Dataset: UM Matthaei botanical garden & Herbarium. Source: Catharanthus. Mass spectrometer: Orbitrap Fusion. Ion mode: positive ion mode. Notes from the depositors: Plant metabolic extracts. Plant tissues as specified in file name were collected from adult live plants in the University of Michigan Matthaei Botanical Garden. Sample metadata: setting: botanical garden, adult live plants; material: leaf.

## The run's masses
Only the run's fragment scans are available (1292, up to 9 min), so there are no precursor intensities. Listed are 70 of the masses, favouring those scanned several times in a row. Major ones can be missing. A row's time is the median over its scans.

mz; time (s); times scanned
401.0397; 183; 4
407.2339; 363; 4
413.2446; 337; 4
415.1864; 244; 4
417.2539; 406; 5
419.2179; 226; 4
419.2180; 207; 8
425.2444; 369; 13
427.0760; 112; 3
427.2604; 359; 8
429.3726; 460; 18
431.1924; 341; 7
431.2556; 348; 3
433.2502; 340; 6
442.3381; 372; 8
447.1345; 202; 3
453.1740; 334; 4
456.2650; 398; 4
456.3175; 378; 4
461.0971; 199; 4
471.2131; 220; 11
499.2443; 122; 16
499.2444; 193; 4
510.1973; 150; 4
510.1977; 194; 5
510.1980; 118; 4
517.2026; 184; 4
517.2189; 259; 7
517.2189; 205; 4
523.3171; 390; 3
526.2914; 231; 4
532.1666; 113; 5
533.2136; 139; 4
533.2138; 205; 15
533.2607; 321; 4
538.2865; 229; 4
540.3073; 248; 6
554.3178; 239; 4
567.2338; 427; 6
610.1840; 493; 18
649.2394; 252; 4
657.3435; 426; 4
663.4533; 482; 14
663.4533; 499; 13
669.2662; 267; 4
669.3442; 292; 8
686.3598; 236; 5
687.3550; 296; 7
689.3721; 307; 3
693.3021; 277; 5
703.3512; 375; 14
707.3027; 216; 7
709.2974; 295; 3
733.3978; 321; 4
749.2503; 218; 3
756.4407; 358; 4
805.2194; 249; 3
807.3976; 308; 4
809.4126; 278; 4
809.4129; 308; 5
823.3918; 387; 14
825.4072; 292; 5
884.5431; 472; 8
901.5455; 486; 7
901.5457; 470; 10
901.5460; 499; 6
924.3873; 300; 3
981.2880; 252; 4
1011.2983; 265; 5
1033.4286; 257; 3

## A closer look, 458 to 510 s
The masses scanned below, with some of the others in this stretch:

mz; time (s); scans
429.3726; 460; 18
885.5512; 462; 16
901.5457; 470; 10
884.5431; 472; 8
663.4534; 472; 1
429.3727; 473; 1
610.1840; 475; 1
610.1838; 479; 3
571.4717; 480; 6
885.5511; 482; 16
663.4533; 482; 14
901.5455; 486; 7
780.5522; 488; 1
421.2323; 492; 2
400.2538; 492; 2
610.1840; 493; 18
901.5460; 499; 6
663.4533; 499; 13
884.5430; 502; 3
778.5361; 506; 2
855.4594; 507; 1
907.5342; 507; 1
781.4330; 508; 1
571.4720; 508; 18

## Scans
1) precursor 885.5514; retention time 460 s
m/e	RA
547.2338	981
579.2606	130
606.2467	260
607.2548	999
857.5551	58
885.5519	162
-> [M+H]+ of C55H72N4O6; a weak lead is Pheophytin-b, C=Cc1c(C)c2cc3nc(c4c5[nH]c(cc6nc(cc1[nH]2)C(C=O)=C6CC)c(C)c5C(=O)C4C(=O)OC)C(CCC(=O)OCC=C(C)CCCC(C)CCCC(C)CCCC(C)C)C3C or something close to it.

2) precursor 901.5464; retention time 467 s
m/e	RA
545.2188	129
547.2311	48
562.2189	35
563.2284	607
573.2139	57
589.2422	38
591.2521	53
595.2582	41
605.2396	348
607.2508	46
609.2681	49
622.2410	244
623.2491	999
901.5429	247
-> Best ion formula, uncertain: C55H73N4O7+.
Possible structures for C55H72N4O7 [M+H]+ (probability):
  C=CC1=C(C)C2=NC1=CC1=NC(=C(CC)C1=CO)C=c1[nH]c3c(c1C)C(=O)C(O)(C(=O)OC)C=3C1=NC(=C2)C(C)C1CCC(=O)OCC=C(C)CCCC(C)CCCC(C)CCCC(C)C 0.50
  not listed 0.50

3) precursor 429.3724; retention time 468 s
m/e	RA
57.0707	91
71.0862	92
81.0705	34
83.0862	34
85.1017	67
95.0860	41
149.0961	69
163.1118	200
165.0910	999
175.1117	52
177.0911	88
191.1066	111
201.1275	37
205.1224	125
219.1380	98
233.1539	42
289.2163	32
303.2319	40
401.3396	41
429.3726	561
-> The ion is C29H49O2+.

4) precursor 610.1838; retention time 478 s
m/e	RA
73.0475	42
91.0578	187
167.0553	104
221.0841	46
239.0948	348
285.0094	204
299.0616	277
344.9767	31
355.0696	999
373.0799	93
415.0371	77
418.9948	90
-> Likely siloxane background ion.

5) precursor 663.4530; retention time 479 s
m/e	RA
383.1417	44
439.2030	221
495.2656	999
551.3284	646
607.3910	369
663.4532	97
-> C42H63O4P, seen as [M+H]+. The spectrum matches Tris(2,4-di-tert-butylphenyl)phosphate, CC(C)(C)c1ccc(OP(=O)(Oc2ccc(C(C)(C)C)cc2C(C)(C)C)Oc2ccc(C(C)(C)C)cc2C(C)(C)C)c(C(C)(C)C)c1 (MSI level 2).

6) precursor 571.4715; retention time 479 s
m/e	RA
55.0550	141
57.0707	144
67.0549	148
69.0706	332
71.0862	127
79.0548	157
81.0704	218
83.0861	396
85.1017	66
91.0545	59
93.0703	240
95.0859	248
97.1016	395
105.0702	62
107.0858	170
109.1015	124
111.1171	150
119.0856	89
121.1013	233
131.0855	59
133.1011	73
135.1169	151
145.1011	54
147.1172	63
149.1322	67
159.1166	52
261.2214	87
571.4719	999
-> Best ion formula, uncertain: C37H63O4+.

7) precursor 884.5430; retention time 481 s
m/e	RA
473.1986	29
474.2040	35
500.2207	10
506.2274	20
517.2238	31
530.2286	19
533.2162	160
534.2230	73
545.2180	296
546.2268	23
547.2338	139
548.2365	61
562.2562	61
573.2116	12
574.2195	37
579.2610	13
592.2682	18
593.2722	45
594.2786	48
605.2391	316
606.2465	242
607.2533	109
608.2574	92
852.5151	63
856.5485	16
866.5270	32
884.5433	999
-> Precursor loses CH4O to 852.5151. Best ion formula, uncertain: C55H71N4O6+. What was isolated is the M+1 isotope of that ion.

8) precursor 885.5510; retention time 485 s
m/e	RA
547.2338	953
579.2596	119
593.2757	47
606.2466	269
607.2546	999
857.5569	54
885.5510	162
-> [M+H]+ of C55H72N4O6; a weak lead is Pheophytin-b, C=Cc1c(C)c2cc3nc(c4c5[nH]c(cc6nc(cc1[nH]2)C(C=O)=C6CC)c(C)c5C(=O)C4C(=O)OC)C(CCC(=O)OCC=C(C)CCCC(C)CCCC(C)CCCC(C)C)C3C or something close to it. Likely class: Tetrapyrroles and derivatives.

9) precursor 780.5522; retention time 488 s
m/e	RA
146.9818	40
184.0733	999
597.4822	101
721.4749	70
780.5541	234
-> Best ion formula, uncertain: C42H80NNaO8P+.

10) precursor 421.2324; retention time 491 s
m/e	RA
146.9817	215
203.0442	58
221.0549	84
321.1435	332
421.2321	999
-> C18H39NaO7P+; most likely C18H39O7P as [M+Na]+. No structure assigned. Likely class: Organic phosphoric acids and derivatives.
Possible structures for C18H39O7P [M+Na]+ (probability):
  Tri(butoxyethyl)phosphate, CCCCOCCOP(=O)(OCCOCCCC)OCCOCCCC 0.17
  not listed 0.83

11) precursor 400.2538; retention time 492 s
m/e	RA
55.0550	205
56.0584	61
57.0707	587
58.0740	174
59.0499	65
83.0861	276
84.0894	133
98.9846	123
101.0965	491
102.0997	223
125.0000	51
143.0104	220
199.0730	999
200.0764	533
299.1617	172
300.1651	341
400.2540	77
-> Fragments with one fitting formula: 101.0965 C6H13O+, 83.0861 C6H11+, 59.0499 C3H7O+, 57.0707 C4H9+, 55.0550 C4H7+.

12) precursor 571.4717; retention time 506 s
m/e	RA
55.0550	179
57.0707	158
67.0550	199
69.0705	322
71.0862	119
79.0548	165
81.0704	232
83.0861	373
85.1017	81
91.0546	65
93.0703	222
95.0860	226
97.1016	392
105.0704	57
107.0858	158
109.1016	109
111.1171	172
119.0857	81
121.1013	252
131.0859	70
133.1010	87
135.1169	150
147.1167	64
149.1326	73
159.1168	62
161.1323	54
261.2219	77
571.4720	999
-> Best ion formula, uncertain: C37H63O4+.

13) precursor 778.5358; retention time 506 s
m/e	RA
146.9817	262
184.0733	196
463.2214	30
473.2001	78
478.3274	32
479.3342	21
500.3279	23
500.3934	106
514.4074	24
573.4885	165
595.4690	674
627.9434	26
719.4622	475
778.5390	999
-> Precursor loses C3H9N to 719.4622. Best ion formula, uncertain: C42H78NNaO8P+.

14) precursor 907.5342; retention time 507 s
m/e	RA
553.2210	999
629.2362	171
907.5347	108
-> Best ion formula, uncertain: C55H72N4NaO6+.

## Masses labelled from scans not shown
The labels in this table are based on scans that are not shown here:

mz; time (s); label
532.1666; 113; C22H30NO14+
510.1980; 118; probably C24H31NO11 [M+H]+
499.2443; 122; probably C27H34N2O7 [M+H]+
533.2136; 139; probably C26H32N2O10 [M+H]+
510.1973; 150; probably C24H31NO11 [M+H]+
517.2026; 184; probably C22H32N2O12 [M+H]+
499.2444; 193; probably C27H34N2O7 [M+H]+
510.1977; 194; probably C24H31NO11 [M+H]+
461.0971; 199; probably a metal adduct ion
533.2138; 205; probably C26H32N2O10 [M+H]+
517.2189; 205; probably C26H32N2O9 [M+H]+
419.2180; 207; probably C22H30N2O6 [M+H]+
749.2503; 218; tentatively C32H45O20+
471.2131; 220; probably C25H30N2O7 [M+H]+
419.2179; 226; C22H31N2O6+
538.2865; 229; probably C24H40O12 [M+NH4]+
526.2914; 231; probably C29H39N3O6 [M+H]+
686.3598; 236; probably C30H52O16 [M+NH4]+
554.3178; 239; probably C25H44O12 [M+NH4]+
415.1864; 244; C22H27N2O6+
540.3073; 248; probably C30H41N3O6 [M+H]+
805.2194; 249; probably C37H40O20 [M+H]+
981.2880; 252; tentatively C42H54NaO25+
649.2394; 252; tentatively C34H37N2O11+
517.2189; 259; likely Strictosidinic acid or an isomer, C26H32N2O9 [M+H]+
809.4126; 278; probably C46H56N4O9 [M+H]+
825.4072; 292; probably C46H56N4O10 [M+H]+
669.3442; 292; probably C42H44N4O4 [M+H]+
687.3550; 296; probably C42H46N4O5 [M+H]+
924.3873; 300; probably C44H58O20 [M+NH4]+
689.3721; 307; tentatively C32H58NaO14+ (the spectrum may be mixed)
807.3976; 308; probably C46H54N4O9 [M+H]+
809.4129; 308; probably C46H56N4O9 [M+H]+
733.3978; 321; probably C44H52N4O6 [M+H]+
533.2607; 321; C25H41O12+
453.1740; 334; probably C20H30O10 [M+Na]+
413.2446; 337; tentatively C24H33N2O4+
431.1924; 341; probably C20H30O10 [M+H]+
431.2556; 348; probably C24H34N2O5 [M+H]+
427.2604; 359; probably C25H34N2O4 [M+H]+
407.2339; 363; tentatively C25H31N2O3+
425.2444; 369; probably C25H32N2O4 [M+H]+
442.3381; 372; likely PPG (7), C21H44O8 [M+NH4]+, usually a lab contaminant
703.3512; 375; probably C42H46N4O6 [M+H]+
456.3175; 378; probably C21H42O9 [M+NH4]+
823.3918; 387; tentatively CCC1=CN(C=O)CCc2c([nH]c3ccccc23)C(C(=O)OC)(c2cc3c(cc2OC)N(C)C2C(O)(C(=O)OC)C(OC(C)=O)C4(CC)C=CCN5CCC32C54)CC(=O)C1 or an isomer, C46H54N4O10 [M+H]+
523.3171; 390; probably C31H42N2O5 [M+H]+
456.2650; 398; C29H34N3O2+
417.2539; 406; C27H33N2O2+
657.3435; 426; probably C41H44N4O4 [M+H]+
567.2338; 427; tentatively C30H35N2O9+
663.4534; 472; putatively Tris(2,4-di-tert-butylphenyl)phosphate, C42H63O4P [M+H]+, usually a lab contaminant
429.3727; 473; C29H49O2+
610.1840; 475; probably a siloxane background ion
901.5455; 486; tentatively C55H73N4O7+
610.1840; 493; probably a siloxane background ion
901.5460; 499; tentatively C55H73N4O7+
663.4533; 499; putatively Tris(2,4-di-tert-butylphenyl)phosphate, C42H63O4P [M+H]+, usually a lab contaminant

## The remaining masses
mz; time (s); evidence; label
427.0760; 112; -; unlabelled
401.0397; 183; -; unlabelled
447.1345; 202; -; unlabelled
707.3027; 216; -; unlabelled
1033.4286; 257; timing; probably [2M+H]+ of the molecule that gives 517.2189 (likely Strictosidinic acid or an isomer)
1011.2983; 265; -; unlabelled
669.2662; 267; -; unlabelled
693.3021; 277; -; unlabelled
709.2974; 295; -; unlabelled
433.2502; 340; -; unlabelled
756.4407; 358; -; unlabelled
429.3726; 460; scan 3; C29H49O2+
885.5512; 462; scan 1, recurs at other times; tentatively Pheophytin-b or an isomer, C55H72N4O6 [M+H]+ (perhaps background, or a peak's tail)
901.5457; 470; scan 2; tentatively C55H73N4O7+
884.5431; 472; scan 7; perhaps an isotope peak of C55H71N4O6+
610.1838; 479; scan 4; probably a siloxane background ion
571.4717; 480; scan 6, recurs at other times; tentatively C37H63O4+ (perhaps background, or a peak's tail)
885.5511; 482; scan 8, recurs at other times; tentatively Pheophytin-b or an isomer, C55H72N4O6 [M+H]+ (perhaps background, or a peak's tail)
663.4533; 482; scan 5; putatively Tris(2,4-di-tert-butylphenyl)phosphate, C42H63O4P [M+H]+, usually a lab contaminant
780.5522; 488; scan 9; tentatively C42H80NNaO8P+
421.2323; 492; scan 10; probably C18H39O7P [M+Na]+
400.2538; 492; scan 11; unlabelled
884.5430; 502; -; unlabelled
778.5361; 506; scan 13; tentatively C42H78NNaO8P+
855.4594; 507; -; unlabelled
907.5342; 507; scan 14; tentatively C55H72N4NaO6+
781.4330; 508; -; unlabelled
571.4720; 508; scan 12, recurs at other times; tentatively C37H63O4+ (perhaps background, or a peak's tail)

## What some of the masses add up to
- At 259 s, 2 masses probably come from one molecule, likely Strictosidinic acid or an isomer (C26H32N2O9): 517.2189 [M+H]+ and 1033.4286 [2M+H]+.